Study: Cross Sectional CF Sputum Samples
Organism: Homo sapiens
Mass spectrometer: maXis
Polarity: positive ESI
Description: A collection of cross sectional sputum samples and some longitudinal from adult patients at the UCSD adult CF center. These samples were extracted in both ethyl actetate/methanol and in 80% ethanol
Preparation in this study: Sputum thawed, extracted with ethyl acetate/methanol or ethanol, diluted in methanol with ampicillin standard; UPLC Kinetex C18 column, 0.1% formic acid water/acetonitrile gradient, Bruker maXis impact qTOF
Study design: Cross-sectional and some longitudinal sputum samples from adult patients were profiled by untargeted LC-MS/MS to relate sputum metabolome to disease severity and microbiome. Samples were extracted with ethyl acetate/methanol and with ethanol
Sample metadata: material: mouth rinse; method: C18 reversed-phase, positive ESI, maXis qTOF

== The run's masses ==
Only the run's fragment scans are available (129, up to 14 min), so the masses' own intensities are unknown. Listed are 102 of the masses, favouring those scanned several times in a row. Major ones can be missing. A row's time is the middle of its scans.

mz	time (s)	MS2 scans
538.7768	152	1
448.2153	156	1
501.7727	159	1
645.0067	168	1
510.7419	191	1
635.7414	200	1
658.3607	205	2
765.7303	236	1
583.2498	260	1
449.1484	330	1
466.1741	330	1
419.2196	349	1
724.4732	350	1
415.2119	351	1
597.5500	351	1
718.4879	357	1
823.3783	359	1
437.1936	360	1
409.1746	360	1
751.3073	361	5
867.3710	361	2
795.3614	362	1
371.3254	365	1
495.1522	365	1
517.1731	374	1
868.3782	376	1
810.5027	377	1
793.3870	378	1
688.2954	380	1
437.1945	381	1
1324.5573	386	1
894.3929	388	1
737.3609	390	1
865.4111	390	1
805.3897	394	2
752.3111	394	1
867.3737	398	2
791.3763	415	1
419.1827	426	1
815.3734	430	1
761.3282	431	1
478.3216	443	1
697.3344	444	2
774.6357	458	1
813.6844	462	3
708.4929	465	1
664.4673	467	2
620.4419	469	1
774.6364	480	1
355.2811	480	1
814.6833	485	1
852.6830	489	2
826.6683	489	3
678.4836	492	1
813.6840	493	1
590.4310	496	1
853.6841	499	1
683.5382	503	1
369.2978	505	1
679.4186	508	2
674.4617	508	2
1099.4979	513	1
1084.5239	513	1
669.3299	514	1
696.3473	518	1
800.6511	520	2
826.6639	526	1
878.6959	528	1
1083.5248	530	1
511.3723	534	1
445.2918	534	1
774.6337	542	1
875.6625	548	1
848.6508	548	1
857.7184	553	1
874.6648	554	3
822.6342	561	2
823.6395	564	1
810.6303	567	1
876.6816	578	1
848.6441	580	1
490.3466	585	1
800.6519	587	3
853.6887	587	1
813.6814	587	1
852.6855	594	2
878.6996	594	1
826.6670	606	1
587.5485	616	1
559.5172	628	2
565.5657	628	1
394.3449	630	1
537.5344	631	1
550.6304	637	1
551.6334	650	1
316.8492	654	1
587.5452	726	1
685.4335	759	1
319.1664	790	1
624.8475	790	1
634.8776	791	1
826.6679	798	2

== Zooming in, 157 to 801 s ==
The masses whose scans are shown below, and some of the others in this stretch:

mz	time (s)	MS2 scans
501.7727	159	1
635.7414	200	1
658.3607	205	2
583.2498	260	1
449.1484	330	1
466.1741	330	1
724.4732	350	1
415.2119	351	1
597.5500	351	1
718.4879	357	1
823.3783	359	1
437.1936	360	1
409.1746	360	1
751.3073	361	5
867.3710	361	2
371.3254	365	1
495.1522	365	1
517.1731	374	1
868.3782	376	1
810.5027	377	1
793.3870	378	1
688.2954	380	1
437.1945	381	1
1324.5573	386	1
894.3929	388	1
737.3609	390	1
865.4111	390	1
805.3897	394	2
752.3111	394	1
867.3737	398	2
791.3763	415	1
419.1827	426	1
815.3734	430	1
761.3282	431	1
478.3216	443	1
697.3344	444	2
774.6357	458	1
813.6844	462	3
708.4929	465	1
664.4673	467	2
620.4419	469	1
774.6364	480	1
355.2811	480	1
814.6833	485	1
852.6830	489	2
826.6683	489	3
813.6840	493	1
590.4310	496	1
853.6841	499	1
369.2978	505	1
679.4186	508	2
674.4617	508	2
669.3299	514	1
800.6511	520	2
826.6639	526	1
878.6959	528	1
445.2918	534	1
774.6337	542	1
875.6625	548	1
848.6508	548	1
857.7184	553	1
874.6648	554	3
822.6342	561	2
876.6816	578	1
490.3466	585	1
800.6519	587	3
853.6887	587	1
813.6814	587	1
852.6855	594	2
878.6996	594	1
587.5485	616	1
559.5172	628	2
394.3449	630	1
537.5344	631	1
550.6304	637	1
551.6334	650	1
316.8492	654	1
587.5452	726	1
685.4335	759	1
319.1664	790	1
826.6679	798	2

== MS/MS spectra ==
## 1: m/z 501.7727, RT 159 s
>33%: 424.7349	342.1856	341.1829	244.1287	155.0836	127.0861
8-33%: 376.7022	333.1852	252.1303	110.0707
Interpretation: Small ions: 110.0707 C5H8N3+. Often a marker: 110.0707 (histidine immonium); isomers are possible.

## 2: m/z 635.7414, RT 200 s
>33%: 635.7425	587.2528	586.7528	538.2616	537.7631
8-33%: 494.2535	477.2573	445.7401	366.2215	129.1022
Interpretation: Losses from the precursor: H3PO4 to 537.7631.

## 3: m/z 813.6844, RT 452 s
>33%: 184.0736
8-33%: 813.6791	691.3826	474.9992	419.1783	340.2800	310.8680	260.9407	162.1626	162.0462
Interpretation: [M+H]+ of SM 42:2;O2, C47H93N2O6P (rule-based lipid annotation).
Fragment ions:
- m/z 184.0736 C5H15NO4P+

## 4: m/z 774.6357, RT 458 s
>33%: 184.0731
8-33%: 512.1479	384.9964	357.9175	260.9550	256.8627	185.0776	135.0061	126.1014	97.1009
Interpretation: Lipid: PC O-36:1 (C44H88NO7P, [M+H]+).
Fragment ions:
- m/z 184.0731 C5H15NO4P+
- m/z 97.1009 C7H13+

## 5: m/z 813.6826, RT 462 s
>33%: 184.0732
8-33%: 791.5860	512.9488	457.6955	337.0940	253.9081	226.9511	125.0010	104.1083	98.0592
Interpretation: SM 42:2;O2, C47H93N2O6P, [M+H]+; sphingomyelin by its class-specific fragments.
Fragment ions:
- m/z 184.0732 C5H15NO4P+
- m/z 98.0592 C5H8NO+

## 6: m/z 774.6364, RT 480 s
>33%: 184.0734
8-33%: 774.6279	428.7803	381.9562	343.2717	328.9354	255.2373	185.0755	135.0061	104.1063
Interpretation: ether phosphatidylcholine; PC O-36:1; C44H88NO7P; [M+H]+.
Fragment ions:
- m/z 774.6279 C44H89NO7P+ (precursor)
- m/z 184.0734 C5H15NO4P+
- m/z 104.1063 C5H14NO+

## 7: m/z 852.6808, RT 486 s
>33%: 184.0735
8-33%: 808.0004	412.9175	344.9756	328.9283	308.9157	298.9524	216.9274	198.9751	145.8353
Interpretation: Lipid: PC O-42:4 (C50H94NO7P, [M+H]+).
Fragment ions:
- m/z 184.0735 C5H15NO4P+

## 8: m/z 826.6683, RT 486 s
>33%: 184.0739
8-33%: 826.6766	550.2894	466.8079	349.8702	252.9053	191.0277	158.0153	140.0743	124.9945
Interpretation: Lipid: PC O-40:3 (C48H92NO7P, [M+H]+).
Fragment ions:
- m/z 826.6766 C48H93NO7P+ (precursor)
- m/z 184.0739 C5H15NO4P+

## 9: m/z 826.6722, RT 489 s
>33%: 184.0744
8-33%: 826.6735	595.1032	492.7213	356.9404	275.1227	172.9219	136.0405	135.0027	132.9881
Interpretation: Level 3: PC O-40:3 | C48H92NO7P | [M+H]+.

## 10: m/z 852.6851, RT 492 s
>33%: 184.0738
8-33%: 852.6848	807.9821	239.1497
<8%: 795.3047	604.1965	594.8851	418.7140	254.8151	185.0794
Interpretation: Lipid: PC O-42:4 (C50H94NO7P, [M+H]+).
Fragment ions:
- m/z 852.6848 C50H95NO7P+ (precursor)
- m/z 184.0738 C5H15NO4P+

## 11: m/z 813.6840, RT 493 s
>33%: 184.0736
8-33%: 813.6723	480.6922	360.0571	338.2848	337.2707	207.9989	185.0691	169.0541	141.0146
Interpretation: [M+H]+ of SM 42:2;O2, C47H93N2O6P (rule-based lipid annotation).
Fragment ions:
- m/z 338.2848 C24H36N+
- m/z 185.0691 C4H14N2O4P+
- m/z 184.0736 C5H15NO4P+

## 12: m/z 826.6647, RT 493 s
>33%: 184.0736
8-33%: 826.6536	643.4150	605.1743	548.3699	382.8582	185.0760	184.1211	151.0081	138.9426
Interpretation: [M+H]+ of PC O-40:3, C48H92NO7P (rule-based lipid annotation). Sum composition; the individual chains are not resolved.
Fragment ions:
- m/z 548.3699 C28H55NO7P+
- m/z 184.0736 C5H15NO4P+
- m/z 138.9426 CO6P+

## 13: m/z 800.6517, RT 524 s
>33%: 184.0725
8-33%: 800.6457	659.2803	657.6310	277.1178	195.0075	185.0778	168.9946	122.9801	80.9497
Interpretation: Level 3: PC O-38:2 | C46H90NO7P | [M+H]+.
Fragment ions:
- m/z 800.6457 C46H91NO7P+ (precursor)
- m/z 657.6310 C41H86O3P+
- m/z 184.0725 C5H15NO4P+

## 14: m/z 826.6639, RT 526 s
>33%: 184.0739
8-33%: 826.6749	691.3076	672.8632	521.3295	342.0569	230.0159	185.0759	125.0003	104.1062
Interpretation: ether phosphatidylcholine; PC O-40:3; C48H92NO7P; [M+H]+.
Fragment ions:
- m/z 826.6749 C48H93NO7P+ (precursor)
- m/z 184.0739 C5H15NO4P+
- m/z 125.0003 C2H6O4P+
- m/z 104.1062 C5H14NO+

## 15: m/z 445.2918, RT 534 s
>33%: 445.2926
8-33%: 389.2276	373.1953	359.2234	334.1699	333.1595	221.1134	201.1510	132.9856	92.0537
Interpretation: Losses from the precursor: C4H8 to 389.2276.

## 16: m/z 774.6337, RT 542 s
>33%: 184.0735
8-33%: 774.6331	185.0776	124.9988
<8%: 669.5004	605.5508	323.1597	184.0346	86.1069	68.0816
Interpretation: Level 3: PC O-36:1 | C44H88NO7P | [M+H]+. Only the total of carbons and double bonds is known.
Fragment ions:
- m/z 774.6331 C44H89NO7P+ (precursor)
- m/z 605.5508 C39H73O4+
- m/z 323.1597 C14H28O6P+
- m/z 184.0735 C5H15NO4P+
- m/z 124.9988 C2H6O4P+

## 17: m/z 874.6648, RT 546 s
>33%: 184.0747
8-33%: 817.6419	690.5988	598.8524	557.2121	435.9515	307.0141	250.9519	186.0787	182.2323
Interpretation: Level 3: PC O-44:7 | C52H92NO7P | [M+H]+.
Fragment ions:
- m/z 817.6419 C50H90O6P+ (C2H3NO lost)
- m/z 184.0747 C12H10NO+

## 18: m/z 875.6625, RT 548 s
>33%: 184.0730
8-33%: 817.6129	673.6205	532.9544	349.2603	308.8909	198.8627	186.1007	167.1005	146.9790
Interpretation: Best ion formula, uncertain: C51H92N2O7P+.

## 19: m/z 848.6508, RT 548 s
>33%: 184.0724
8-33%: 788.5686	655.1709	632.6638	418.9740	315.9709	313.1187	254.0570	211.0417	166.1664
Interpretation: Level 3: PC O-42:6 | C50H90NO7P | [M+H]+.
Fragment ions:
- m/z 788.5686 C47H81O7P+•
- m/z 313.1187 C15H22O5P+
- m/z 254.0570 C11H13NO4P+
- m/z 184.0724 C5H15NO4P+

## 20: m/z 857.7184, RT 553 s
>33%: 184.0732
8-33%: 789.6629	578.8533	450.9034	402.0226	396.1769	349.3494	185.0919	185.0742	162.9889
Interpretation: Best ion formula, uncertain: C50H99NO7P+. What was isolated is the M+1 isotope of that ion.

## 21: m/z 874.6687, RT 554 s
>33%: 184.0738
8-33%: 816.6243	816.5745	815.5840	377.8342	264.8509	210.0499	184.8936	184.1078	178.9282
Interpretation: Lipid: PC O-44:7 (C52H92NO7P, [M+H]+).
Fragment ions:
- m/z 816.6243 C49H87NO6P+ (C3H6O lost)
- m/z 184.0738 C5H15NO4P+

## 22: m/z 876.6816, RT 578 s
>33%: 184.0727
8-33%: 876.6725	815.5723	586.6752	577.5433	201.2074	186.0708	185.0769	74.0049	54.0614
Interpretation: [M+H]+ of PC O-44:6, C52H94NO7P (rule-based lipid annotation).
Fragment ions:
- m/z 184.0727 C5H15NO4P+

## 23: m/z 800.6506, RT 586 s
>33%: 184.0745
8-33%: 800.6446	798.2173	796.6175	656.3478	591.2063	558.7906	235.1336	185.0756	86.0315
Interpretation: ether phosphatidylcholine; PC O-38:2; C46H90NO7P; [M+H]+.
Fragment ions:
- m/z 800.6446 C46H91NO7P+ (precursor)
- m/z 235.1336 C14H19O3+

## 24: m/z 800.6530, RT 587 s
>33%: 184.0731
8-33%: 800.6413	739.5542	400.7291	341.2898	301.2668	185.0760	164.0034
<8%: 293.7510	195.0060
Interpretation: ether phosphatidylcholine; PC O-38:2; C46H90NO7P; [M+H]+.
Fragment ions:
- m/z 195.0060 C5H8O6P+
- m/z 184.0731 C5H15NO4P+

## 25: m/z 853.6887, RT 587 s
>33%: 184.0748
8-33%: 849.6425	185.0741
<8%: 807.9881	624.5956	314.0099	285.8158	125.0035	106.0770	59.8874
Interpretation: A weak lead: PC O-42:4, C50H94NO7P, [M+H]+. What was isolated is the M+1 isotope of that ion. Confidence 0.65.

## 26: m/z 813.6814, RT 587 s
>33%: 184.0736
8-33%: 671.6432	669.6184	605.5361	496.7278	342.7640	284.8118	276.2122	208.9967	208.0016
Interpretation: Lipid: SM 42:2;O2 (C47H93N2O6P, [M+H]+).
Fragment ions:
- m/z 605.5361 C34H74N2O4P+
- m/z 208.9967 C4H6N2O6P+
- m/z 184.0736 C5H15NO4P+

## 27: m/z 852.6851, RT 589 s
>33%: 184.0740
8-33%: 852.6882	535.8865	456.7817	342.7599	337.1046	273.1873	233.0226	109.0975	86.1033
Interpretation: Lipid: PC O-42:4 (C50H94NO7P, [M+H]+).
Fragment ions:
- m/z 852.6882 C50H95NO7P+ (precursor)
- m/z 184.0740 C5H15NO4P+

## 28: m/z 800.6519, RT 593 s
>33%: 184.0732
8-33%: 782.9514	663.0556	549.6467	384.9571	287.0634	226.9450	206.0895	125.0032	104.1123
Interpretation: Level 3: PC O-38:2 | C46H90NO7P | [M+H]+.
Fragment ions:
- m/z 184.0732 C5H15NO4P+

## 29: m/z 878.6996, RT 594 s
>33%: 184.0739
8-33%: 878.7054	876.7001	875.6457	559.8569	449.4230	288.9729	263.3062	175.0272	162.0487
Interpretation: ether phosphatidylcholine; PC O-44:5; C52H96NO7P; [M+H]+.
Fragment ions:
- m/z 184.0739 C5H15NO4P+

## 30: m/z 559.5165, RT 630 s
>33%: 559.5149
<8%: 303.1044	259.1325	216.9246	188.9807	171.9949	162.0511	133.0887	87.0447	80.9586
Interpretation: Best ion formula, uncertain: C34H68N2NaO2+. Another ion of the same compound would help confirm this.

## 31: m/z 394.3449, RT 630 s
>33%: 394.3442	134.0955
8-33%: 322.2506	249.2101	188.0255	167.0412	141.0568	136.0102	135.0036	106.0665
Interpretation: Best ion formula, uncertain: C28H44N+. This spectrum alone may not be enough to confirm it.

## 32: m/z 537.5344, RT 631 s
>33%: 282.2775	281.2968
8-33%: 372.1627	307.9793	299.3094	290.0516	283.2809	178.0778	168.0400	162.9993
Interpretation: C34H69N2O2+; most likely C34H68N2O2 as [M+H]+. No structure assigned. Confidence 0.74. Likely class: Fatty Acyls.
Fragment ions:
- m/z 282.2775 C18H36NO+
- m/z 281.2968 C18H37N2+
Ranked candidates for C34H68N2O2 [M+H]+:
- 0.38 N-[2-(hexadecanoylamino)ethyl]hexadecanamide, CCCCCCCCCCCCCCCC(=O)NCCNC(=O)CCCCCCCCCCCCCCC
- 0.06 2-hexyl-N-[2-(2-hexyldecanoylamino)ethyl]decanamide, CCCCCCCCC(CCCCCC)C(=O)NCCNC(=O)C(CCCCCC)CCCCCCCC
- 0.56 none of these

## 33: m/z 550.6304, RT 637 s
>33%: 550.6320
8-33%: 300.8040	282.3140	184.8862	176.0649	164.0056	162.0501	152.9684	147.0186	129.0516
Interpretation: Best ion formula, uncertain: C38H80N+. A better scan would help confirm this. Much of the strong signal is not assigned to this ion.

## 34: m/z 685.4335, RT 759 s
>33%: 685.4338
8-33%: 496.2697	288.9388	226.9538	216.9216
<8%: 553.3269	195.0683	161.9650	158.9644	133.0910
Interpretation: The ion is C42H63NaO4P+. Another ion of the same compound would help confirm this.

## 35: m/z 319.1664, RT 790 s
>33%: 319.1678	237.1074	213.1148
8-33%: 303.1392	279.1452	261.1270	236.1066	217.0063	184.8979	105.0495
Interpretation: Unassigned.

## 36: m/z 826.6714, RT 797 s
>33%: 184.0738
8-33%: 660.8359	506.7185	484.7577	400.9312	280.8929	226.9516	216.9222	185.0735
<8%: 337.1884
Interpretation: Lipid: PC O-40:3 (C48H92NO7P, [M+H]+).
Fragment ions:
- m/z 184.0738 C5H15NO4P+

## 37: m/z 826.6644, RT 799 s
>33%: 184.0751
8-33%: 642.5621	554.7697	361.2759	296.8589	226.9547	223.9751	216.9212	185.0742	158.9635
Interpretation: [M+H]+ of PC O-40:3, C48H92NO7P (rule-based lipid annotation).
Fragment ions:
- m/z 184.0751 C12H10NO+

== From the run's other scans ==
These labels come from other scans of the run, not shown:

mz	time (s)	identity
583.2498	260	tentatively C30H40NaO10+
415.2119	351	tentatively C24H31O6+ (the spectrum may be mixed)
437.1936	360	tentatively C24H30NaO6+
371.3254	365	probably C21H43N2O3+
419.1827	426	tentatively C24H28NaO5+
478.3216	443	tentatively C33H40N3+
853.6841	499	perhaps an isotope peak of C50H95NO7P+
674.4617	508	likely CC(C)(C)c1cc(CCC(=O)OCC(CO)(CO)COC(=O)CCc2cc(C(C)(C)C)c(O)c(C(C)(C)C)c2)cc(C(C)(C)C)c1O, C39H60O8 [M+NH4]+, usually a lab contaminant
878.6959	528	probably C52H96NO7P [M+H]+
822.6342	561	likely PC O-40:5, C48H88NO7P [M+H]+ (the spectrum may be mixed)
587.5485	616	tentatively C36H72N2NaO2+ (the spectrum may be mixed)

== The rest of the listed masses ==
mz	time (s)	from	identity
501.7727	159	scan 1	no label
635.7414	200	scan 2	no label
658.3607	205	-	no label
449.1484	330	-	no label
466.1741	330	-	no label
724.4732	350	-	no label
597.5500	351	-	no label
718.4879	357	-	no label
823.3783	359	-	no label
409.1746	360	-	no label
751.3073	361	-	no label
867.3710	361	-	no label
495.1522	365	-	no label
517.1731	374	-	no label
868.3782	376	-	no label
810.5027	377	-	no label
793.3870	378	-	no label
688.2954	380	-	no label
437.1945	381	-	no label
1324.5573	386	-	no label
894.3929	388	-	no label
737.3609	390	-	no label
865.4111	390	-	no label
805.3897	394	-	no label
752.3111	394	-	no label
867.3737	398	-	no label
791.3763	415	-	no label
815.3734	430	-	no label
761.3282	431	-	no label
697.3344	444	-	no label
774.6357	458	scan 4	PC O-36:1, C44H88NO7P [M+H]+
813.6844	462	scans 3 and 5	SM 42:2;O2, C47H93N2O6P [M+H]+
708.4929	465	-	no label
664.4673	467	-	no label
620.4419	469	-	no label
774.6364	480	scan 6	PC O-36:1, C44H88NO7P [M+H]+
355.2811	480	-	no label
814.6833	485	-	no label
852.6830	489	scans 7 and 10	PC O-42:4, C50H94NO7P [M+H]+
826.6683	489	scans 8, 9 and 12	PC O-40:3, C48H92NO7P [M+H]+
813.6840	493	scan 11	SM 42:2;O2, C47H93N2O6P [M+H]+
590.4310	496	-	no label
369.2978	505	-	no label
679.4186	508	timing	probably [M+Na]+ of the molecule that gives 674.4617 (C39H60O8), usually a lab contaminant
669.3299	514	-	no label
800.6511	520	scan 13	PC O-38:2, C46H90NO7P [M+H]+
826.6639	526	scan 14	PC O-40:3, C48H92NO7P [M+H]+
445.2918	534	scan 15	no label
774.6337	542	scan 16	PC O-36:1, C44H88NO7P [M+H]+
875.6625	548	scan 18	tentatively C51H92N2O7P+
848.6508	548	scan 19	PC O-42:6, C50H90NO7P [M+H]+
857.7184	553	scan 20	perhaps an isotope peak of C50H99NO7P+
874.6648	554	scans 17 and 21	PC O-44:7, C52H92NO7P [M+H]+
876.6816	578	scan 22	PC O-44:6, C52H94NO7P [M+H]+
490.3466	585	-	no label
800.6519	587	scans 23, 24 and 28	PC O-38:2, C46H90NO7P [M+H]+
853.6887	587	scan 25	perhaps an isotope peak of C50H95NO7P+
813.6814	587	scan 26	SM 42:2;O2, C47H93N2O6P [M+H]+
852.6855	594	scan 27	PC O-42:4, C50H94NO7P [M+H]+
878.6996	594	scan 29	PC O-44:5, C52H96NO7P [M+H]+
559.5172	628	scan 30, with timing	probably [M+Na]+ of the molecule that gives 537.5344 (C34H68N2O2)
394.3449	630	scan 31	tentatively C28H44N+
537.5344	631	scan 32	probably C34H68N2O2 [M+H]+
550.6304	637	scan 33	tentatively C38H80N+ (the spectrum may be mixed)
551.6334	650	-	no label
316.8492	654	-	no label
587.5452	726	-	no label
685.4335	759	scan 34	probably C42H63NaO4P+
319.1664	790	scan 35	no label
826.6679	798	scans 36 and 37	PC O-40:3, C48H92NO7P [M+H]+

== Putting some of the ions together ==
- At 508 s, 2 masses probably come from one molecule, likely CC(C)(C)c1cc(CCC(=O)OCC(CO)(CO)COC(=O)CCc2cc(C(C)(C)C)c(O)c(C(C)(C)C)c2)cc(C(C)(C)C)c1O (C39H60O8), usually a lab contaminant: 674.4617 [M+NH4]+ and 679.4186 [M+Na]+.
- At 631 s, 2 masses probably come from one molecule, C34H68N2O2: 537.5344 [M+H]+ and 559.5172 [M+Na]+.